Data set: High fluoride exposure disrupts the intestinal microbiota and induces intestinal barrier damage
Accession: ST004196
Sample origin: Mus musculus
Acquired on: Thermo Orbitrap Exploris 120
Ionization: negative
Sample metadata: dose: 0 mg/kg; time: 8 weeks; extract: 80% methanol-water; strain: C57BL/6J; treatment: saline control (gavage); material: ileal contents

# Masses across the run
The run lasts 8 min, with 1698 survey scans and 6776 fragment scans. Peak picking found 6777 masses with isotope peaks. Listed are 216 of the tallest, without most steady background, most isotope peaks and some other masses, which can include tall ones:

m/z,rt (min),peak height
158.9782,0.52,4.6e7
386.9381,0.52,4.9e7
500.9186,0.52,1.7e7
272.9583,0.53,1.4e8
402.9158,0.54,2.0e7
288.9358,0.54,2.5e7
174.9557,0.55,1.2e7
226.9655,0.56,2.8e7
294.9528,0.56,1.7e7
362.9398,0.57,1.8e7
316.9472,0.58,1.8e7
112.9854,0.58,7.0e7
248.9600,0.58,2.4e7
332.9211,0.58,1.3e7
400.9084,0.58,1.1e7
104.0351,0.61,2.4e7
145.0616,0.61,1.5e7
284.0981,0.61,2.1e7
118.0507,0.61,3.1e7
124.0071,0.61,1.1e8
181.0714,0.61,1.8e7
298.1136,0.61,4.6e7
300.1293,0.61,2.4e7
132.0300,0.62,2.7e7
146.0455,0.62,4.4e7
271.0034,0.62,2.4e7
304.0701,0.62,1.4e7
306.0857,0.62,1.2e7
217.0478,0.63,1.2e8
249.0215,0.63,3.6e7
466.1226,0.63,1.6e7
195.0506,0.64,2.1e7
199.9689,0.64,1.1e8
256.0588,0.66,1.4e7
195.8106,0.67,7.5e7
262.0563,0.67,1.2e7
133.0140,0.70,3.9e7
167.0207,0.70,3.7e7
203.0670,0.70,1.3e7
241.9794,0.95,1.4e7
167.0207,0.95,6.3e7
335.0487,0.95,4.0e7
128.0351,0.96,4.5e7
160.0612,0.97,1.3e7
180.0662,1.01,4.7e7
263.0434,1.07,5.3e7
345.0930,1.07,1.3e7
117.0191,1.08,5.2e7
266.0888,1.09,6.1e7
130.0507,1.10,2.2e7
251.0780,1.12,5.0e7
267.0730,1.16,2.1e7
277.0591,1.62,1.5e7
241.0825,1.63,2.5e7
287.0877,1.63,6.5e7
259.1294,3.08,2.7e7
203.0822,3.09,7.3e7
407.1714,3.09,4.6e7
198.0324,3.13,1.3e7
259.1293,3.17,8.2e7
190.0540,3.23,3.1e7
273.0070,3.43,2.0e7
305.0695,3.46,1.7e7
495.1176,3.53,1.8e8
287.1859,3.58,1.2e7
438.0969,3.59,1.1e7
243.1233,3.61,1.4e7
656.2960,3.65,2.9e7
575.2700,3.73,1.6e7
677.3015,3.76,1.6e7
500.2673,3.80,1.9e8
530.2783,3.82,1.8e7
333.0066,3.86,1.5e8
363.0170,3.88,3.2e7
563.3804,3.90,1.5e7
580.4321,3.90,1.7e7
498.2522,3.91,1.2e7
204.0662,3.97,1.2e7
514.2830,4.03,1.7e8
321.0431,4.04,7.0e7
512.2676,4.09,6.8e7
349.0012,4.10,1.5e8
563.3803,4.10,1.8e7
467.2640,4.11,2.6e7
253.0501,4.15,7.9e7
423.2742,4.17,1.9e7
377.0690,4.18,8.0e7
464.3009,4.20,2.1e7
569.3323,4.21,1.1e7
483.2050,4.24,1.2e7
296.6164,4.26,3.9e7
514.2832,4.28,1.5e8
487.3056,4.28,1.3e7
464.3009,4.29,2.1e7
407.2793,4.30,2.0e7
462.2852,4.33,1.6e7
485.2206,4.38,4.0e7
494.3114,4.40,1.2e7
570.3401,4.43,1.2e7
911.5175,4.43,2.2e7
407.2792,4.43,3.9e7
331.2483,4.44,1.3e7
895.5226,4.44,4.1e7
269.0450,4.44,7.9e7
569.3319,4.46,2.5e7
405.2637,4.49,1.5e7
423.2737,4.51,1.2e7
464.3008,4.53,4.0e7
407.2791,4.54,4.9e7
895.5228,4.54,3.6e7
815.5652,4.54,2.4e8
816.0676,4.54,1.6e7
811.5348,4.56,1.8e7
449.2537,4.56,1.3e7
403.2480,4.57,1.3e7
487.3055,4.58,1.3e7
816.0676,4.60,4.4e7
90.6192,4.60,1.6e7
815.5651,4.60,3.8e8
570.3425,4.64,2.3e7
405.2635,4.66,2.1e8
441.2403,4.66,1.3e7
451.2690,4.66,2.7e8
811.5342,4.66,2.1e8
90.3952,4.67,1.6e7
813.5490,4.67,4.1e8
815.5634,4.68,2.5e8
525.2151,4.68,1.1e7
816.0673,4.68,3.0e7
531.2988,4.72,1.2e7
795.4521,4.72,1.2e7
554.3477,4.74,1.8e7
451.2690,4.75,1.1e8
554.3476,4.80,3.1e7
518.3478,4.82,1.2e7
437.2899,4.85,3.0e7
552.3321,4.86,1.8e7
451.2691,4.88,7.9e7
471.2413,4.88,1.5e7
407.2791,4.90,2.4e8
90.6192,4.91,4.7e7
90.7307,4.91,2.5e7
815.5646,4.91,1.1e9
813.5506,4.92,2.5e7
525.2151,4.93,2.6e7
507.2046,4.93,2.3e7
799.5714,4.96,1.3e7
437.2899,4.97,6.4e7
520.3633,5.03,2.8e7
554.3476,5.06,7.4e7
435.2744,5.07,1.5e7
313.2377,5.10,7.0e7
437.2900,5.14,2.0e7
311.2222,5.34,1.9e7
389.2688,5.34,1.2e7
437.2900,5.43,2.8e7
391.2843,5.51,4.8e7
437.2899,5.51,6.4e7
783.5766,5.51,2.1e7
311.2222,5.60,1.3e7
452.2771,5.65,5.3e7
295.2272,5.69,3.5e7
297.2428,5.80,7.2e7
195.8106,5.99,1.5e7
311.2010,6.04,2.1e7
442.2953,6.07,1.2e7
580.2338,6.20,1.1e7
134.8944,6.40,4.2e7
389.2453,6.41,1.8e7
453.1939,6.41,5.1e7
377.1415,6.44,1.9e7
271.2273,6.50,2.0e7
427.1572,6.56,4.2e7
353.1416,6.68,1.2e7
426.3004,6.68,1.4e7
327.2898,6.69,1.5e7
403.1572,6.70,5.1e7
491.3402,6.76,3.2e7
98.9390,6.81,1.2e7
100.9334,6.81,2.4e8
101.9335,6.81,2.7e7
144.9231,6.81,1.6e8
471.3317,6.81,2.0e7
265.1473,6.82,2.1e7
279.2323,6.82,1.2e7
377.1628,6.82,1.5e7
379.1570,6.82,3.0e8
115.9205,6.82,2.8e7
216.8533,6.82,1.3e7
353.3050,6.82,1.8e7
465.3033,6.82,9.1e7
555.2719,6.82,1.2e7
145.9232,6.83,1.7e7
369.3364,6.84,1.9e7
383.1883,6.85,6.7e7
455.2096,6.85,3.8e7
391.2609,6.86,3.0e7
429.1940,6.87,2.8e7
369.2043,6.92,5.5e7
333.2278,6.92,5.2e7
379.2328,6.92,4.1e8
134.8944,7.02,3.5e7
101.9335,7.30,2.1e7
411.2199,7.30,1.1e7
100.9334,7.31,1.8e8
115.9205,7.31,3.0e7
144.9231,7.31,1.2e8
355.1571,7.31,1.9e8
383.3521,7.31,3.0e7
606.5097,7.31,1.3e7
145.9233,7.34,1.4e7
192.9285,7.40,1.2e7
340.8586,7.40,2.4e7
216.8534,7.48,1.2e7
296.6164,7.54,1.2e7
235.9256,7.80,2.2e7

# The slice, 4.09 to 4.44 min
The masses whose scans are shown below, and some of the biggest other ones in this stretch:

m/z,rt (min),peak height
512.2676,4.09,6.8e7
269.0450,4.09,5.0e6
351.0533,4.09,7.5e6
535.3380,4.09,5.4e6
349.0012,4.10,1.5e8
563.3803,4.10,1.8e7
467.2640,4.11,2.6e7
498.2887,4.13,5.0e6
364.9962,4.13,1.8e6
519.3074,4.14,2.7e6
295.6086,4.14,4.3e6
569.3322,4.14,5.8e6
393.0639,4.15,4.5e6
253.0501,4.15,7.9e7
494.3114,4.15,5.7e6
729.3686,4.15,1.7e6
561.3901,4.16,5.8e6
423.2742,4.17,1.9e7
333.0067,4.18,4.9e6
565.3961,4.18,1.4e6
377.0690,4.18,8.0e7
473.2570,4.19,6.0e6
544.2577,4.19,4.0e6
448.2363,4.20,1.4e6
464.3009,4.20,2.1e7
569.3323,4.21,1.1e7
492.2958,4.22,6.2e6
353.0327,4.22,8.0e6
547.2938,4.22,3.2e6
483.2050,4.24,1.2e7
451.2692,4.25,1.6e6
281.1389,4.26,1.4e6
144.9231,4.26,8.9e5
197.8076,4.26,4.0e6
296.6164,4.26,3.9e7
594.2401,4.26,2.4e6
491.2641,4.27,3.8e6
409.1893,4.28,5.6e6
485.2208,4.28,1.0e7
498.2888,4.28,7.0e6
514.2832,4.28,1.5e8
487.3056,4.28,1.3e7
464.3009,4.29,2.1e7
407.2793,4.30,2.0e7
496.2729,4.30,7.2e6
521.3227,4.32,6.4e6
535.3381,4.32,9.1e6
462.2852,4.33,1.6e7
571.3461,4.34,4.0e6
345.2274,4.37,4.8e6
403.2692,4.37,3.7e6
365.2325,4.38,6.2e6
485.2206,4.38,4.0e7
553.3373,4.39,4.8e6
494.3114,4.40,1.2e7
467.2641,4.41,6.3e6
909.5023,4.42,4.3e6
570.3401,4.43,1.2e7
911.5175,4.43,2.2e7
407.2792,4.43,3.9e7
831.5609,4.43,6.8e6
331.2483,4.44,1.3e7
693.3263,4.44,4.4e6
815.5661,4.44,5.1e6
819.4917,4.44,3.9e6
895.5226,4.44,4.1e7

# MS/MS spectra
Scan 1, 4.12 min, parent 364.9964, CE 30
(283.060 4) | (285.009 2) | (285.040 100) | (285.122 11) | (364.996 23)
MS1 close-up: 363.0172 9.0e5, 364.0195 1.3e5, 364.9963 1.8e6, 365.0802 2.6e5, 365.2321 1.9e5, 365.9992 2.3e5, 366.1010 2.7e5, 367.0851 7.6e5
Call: C15H9O9S-; most likely C15H10O9S as [M-H]-. No structure assigned.
Possible structures for C15H10O9S [M-H]- (probability): Luteolin 7-sulfate, O=c1cc(-c2ccc(O)c(O)c2)oc2cc(OS(=O)(=O)O)cc(O)c12 (13%); something else (87%)
Peak formulas, by exact mass: 285.040 C15H9O6-; 364.996 C15H9O9S- precursor

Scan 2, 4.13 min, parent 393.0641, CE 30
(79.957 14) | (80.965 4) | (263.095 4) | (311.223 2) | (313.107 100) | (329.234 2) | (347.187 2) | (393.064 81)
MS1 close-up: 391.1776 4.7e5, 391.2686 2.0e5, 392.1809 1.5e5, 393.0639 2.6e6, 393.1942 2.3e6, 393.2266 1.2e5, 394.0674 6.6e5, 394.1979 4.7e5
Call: C18H17O8S-; most likely C18H18O8S as [M-H]-. No structure assigned.
Peak formulas, by exact mass: 313.107 C18H17O5-; 393.064 C18H17O8S- precursor

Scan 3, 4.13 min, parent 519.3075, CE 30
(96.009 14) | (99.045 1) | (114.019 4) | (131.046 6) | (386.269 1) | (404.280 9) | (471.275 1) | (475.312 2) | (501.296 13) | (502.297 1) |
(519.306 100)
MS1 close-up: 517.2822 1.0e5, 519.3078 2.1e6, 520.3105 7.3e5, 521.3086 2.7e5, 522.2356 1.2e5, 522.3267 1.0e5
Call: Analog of Asn-HDCA (CC(CCC(=O)NC(CC(N)=O)C(=O)O)C1CCC2C3CC(O)C4CC(O)CCC4(C)C3CCC12C); mass difference +13.9793, +O -H2. Likely C28H44N2O7, observed as [M-H]-. The scaffold is a hypothesis.
Peak formulas, by exact mass: 96.009 C4H2NO2-; 114.019 C4H4NO3-; 131.046 C4H7N2O3-; 386.269 C24H36NO3-; 404.280 C24H38NO4-; 501.296 C28H41N2O6-; 519.306 C28H43N2O7- precursor

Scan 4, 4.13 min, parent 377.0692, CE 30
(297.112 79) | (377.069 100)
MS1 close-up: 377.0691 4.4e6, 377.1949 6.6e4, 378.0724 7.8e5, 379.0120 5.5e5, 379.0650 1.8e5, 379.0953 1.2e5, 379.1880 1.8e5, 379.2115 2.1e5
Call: C18H17O7S-; most likely C18H18O7S as [M-H]-. No structure assigned.
Peak formulas, by exact mass: 297.112 C18H17O4-; 377.069 C18H17O7S- precursor

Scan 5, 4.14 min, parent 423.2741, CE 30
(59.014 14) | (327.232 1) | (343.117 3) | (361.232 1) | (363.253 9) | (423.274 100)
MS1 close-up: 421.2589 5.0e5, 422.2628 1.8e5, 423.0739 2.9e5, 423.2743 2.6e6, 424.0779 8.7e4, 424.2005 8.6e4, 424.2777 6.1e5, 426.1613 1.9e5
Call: Ion formula C24H39O6-; adduct and structure open. Likely class: Steroids and steroid derivatives.
Peak formulas, by exact mass: 59.014 C2H3O2-; 327.232 C22H31O2-; 363.253 C22H35O4-; 423.274 C24H39O6- precursor

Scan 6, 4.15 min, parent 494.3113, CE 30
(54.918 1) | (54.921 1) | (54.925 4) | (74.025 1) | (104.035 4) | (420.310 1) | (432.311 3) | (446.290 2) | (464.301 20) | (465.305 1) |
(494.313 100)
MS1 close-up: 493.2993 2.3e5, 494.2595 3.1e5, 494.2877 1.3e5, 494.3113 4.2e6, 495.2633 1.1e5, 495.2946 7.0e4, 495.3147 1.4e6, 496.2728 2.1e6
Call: Ion formula C27H44NO7-; adduct and structure open. Likely class: Steroids and steroid derivatives.
Peak formulas, by exact mass: 74.025 C2H4NO2-; 104.035 C3H6NO3-; 420.310 C25H42NO4-; 432.311 C26H42NO4-; 446.290 C26H40NO5-; 464.301 C26H42NO6-; 494.313 C27H44NO7- precursor

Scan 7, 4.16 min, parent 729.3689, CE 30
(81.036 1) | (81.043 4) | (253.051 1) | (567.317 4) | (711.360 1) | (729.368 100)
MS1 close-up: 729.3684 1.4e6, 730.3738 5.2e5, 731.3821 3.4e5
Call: Best ion formula, uncertain: C36H57O15-.

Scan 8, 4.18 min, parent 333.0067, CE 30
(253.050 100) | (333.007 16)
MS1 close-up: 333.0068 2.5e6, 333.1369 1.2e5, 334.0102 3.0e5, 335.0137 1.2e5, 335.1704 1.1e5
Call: C15H9O7S-; most likely C15H10O7S as [M-H]-. No structure assigned.
Possible structures for C15H10O7S [M-H]- (probability): Daidzein 4'-sulfate, O=c1c(-c2ccc(OS(=O)(=O)O)cc2)coc2cc(O)ccc12 (10%); [3-(4-hydroxyphenyl)-4-oxochromen-7-yl] hydrogen sulfate, O=c1c(-c2ccc(O)cc2)coc2cc(OS(=O)(=O)O)ccc12 (3%); something else (87%)
Peak formulas, by exact mass: 253.050 C15H9O4-; 333.007 C15H9O7S- precursor

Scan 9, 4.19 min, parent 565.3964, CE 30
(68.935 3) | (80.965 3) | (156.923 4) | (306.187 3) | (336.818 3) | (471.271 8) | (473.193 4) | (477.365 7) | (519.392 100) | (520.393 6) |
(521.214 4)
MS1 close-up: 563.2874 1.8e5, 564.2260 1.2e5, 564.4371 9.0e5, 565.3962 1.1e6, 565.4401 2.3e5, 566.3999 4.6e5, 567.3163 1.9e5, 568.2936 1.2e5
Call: Neutral losses: CH2O2 to 519.392. Formula candidates: C30H53N4O6-, score 0.29.

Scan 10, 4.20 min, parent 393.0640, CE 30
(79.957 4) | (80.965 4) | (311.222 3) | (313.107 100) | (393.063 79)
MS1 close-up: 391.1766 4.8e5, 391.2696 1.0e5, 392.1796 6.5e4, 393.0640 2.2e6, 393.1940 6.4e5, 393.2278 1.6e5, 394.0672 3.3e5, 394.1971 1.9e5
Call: C18H17O8S-; most likely C18H18O8S as [M-H]-. No structure assigned.
Peak formulas, by exact mass: 80.965 HO3S-; 313.107 C18H17O5-; 393.063 C18H17O8S- precursor

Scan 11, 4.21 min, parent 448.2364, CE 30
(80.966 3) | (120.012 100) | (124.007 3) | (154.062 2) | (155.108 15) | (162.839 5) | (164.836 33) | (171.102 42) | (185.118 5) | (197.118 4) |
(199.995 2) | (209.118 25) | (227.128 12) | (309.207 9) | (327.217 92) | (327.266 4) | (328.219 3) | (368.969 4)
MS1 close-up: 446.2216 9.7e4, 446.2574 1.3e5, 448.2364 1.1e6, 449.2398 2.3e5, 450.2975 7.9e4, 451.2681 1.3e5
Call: C21H38NO7S-; most likely C21H39NO7S as [M-H]-. No structure assigned.
Peak formulas, by exact mass: 120.012 C3H6NO2S-; 155.108 C9H15O2-; 171.102 C9H15O3-; 185.118 C10H17O3-; 209.118 C12H17O3-; 227.128 C12H19O4-; 309.207 C18H29O4-; 327.217 C18H31O5-

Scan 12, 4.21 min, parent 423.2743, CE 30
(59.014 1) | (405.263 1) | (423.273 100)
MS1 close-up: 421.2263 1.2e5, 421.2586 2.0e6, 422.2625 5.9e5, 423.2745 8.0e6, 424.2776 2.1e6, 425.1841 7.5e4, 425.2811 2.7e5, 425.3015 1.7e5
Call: Ion formula C24H39O6-; adduct and structure open.
Peak formulas, by exact mass: 59.014 C2H3O2-; 405.263 C24H37O5-; 423.273 C24H39O6- precursor

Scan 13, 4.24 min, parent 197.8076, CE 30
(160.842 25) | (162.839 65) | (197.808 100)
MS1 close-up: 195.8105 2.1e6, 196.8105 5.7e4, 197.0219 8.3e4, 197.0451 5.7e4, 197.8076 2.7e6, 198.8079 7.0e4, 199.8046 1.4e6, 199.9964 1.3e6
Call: Reads as inorganic or metal-containing ion. A better scan would help confirm this.

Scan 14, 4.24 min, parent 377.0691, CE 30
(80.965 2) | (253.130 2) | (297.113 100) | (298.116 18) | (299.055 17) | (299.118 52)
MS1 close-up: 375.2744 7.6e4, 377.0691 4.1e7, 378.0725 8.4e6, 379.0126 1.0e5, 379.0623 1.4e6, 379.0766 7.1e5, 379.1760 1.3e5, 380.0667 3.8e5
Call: C18H17O7S-; most likely C18H18O7S as [M-H]-. No structure assigned. A better scan would help confirm this.
Peak formulas, by exact mass: 297.113 C18H17O4-; 299.055 C16H11O6-

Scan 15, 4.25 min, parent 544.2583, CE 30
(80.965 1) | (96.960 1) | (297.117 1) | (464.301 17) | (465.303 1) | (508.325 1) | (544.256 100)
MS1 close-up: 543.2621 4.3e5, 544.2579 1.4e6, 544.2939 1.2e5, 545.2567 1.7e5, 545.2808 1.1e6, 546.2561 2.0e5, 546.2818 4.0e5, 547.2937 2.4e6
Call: C26H42NO9S-; most likely C26H43NO9S as [M-H]-. No structure assigned. Likely class: Steroids and steroid derivatives.
Peak formulas, by exact mass: 96.960 HO4S-; 464.301 C26H42NO6-; 544.256 C26H42NO9S- precursor

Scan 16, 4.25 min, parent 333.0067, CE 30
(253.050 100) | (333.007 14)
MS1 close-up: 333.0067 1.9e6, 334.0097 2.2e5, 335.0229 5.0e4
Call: C15H9O7S-; most likely C15H10O7S as [M-H]-. No structure assigned.
Possible structures for C15H10O7S [M-H]- (probability): Daidzein 4'-sulfate, O=c1c(-c2ccc(OS(=O)(=O)O)cc2)coc2cc(O)ccc12 (10%); [3-(4-hydroxyphenyl)-4-oxochromen-7-yl] hydrogen sulfate, O=c1c(-c2ccc(O)cc2)coc2cc(OS(=O)(=O)O)ccc12 (3%); something else (87%)
Peak formulas, by exact mass: 253.050 C15H9O4-; 333.007 C15H9O7S- precursor

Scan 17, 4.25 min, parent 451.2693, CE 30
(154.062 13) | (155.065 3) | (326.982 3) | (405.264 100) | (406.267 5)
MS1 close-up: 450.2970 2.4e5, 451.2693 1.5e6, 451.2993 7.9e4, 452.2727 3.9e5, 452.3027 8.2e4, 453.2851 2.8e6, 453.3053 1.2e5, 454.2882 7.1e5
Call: Ion formula C25H39O7-; adduct and structure open. A better scan would help confirm this.
Peak formulas, by exact mass: 405.264 C24H37O5-

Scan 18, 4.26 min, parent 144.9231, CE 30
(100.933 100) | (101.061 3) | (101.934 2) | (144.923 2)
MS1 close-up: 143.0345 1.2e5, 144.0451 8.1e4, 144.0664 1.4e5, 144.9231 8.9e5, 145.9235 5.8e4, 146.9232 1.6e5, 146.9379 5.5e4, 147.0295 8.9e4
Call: Reads as inorganic or metal-containing ion. A better scan would help confirm this.

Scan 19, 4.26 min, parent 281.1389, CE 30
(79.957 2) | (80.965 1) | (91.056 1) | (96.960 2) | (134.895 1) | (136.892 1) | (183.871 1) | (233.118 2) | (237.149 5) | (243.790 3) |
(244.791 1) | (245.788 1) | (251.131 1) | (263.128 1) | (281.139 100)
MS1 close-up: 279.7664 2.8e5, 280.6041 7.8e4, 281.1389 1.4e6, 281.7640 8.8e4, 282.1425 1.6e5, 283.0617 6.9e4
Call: Best ion formula, uncertain: C15H21O5-.

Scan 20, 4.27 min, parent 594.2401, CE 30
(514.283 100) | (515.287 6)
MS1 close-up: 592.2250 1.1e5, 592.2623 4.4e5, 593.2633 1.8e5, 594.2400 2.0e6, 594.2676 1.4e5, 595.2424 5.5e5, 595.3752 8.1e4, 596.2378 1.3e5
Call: C26H44NO10S2-; most likely C26H45NO10S2 as [M-H]-. No structure assigned. Likely class: Steroids and steroid derivatives.
Possible structures for C26H45NO10S2 [M-H]- (probability): CC(CCC(=O)NCCS(=O)(=O)O)C1CCC2C3C(OS(=O)(=O)O)CC4CC(O)CCC4(C)C3CC(O)C12C (12%); CC(CCC(=O)NCCS(=O)(=O)O)C1CCC2C3C(OS(=O)(=O)O)C(O)C4CC(O)CCC4(C)C3CCC12C (10%); 3-Sulfocholyltaurine, CC(CCC(=O)NCCS(=O)(=O)O)C1CCC2C3C(O)CC4CC(OS(=O)(=O)O)CCC4(C)C3CC(O)C12C (10%); something else (68%)
Peak formulas, by exact mass: 514.283 C26H44NO7S-

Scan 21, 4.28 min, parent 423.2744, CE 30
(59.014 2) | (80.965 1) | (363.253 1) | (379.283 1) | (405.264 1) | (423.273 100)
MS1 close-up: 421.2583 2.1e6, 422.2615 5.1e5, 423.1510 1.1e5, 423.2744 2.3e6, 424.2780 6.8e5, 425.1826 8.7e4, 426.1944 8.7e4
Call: Ion formula C24H39O6-; adduct and structure open.
Peak formulas, by exact mass: 59.014 C2H3O2-; 363.253 C22H35O4-; 405.264 C24H37O5-; 423.273 C24H39O6- precursor

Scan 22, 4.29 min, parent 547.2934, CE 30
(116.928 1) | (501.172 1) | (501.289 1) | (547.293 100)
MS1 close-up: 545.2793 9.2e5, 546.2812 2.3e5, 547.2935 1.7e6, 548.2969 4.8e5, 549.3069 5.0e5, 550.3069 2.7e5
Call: Best ion formula, uncertain: C27H47O9S-.

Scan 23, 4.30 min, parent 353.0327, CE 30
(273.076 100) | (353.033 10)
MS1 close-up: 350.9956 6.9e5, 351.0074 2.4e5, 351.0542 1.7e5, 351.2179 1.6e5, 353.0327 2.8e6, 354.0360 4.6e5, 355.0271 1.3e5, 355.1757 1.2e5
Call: C15H13O8S-; most likely C15H14O8S as [M-H]-. No structure assigned.
Peak formulas, by exact mass: 273.076 C15H13O5-; 353.033 C15H13O8S- precursor

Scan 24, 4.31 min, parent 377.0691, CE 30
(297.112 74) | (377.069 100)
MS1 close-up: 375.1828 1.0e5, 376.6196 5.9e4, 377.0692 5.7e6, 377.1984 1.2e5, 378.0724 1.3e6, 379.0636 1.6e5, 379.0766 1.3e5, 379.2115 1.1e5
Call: C18H17O7S-; most likely C18H18O7S as [M-H]-. No structure assigned.
Peak formulas, by exact mass: 297.112 C18H17O4-; 377.069 C18H17O7S- precursor

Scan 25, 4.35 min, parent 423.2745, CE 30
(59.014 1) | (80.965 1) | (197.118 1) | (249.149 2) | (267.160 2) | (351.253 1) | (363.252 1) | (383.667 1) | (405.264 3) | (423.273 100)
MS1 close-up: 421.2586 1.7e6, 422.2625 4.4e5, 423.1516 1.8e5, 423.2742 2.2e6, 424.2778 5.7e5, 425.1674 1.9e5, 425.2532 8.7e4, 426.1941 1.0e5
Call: Ion formula C24H39O6-; adduct and structure open.
Peak formulas, by exact mass: 59.014 C2H3O2-; 197.118 C11H17O3-; 249.149 C15H21O3-; 267.160 C15H23O4-; 351.253 C21H35O4-; 405.264 C24H37O5-; 423.273 C24H39O6- precursor

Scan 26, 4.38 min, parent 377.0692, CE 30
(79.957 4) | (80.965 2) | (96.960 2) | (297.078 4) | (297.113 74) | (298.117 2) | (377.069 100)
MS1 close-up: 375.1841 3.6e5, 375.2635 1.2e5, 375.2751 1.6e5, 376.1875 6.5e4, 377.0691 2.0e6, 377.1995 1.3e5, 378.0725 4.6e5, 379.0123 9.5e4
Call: C18H17O7S-; most likely C18H18O7S as [M-H]-. No structure assigned.
Peak formulas, by exact mass: 297.113 C18H17O4-; 377.069 C18H17O7S- precursor

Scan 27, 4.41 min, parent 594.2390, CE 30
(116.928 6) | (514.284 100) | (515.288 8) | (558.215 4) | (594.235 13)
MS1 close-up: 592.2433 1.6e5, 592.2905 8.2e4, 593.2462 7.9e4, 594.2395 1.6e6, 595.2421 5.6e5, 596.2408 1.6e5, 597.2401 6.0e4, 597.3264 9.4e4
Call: C26H44NO10S2-; most likely C26H45NO10S2 as [M-H]-. No structure assigned. A better scan would help confirm this.
Possible structures for C26H45NO10S2 [M-H]- (probability): CC(CCC(=O)NCCS(=O)(=O)O)C1CCC2C3C(OS(=O)(=O)O)CC4CC(O)CCC4(C)C3CC(O)C12C (9%); CC(CCC(=O)NCCS(=O)(=O)O)C1CCC2C3C(OS(=O)(=O)O)C(O)C4CC(O)CCC4(C)C3CCC12C (8%); 3-Sulfocholyltaurine, CC(CCC(=O)NCCS(=O)(=O)O)C1CCC2C3C(O)CC4CC(OS(=O)(=O)O)CCC4(C)C3CC(O)C12C (8%); something else (75%)
Peak formulas, by exact mass: 514.284 C26H44NO7S-; 594.235 C26H44NO10S2- precursor

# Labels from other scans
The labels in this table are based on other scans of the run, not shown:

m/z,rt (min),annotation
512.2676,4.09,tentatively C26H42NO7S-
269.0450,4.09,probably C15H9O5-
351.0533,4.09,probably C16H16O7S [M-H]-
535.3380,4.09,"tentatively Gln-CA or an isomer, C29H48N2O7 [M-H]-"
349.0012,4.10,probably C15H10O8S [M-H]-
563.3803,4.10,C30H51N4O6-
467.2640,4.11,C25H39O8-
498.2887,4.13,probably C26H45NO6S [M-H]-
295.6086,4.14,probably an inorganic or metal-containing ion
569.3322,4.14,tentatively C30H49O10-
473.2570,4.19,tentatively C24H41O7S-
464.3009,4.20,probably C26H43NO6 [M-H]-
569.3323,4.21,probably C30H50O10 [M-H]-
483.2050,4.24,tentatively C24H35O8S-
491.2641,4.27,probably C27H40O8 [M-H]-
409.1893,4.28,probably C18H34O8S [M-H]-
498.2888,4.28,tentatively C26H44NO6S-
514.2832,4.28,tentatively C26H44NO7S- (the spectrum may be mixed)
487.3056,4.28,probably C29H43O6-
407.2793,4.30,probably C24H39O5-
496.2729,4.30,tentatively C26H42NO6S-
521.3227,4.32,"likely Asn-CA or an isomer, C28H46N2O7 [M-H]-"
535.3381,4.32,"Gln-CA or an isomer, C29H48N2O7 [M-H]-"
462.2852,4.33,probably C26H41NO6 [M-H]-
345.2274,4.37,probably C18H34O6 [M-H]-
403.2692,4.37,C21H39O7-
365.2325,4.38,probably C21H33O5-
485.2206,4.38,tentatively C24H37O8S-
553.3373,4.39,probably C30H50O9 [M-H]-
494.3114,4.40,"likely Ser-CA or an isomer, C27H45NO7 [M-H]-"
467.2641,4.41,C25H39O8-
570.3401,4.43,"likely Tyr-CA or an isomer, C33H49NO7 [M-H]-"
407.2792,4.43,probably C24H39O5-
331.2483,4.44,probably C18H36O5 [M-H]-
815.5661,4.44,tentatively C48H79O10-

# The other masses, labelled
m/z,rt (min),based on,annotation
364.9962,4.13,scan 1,probably C15H10O9S [M-H]-
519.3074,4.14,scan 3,probably C28H44N2O7 [M-H]-
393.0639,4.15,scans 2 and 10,probably C18H18O8S [M-H]-
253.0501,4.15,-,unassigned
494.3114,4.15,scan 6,C27H44NO7-
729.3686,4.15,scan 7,tentatively C36H57O15-
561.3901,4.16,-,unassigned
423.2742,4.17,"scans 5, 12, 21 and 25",C24H39O6-
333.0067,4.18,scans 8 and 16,probably C15H10O7S [M-H]-
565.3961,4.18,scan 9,unassigned
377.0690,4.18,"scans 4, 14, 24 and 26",probably C18H18O7S [M-H]-
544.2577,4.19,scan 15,probably C26H43NO9S [M-H]-
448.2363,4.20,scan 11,probably C21H39NO7S [M-H]-
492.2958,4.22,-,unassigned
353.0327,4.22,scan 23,probably C15H14O8S [M-H]-
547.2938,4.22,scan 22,tentatively C27H47O9S-
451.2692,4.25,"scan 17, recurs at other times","probably C25H39O7- (perhaps background, or a peak's tail)"
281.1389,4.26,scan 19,tentatively C15H21O5-
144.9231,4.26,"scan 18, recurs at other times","probably an inorganic or metal-containing ion (perhaps background, or a peak's tail)"
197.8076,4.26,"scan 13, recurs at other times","probably an inorganic or metal-containing ion (perhaps background, or a peak's tail)"
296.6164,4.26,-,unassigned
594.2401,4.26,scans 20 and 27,probably C26H45NO10S2 [M-H]-
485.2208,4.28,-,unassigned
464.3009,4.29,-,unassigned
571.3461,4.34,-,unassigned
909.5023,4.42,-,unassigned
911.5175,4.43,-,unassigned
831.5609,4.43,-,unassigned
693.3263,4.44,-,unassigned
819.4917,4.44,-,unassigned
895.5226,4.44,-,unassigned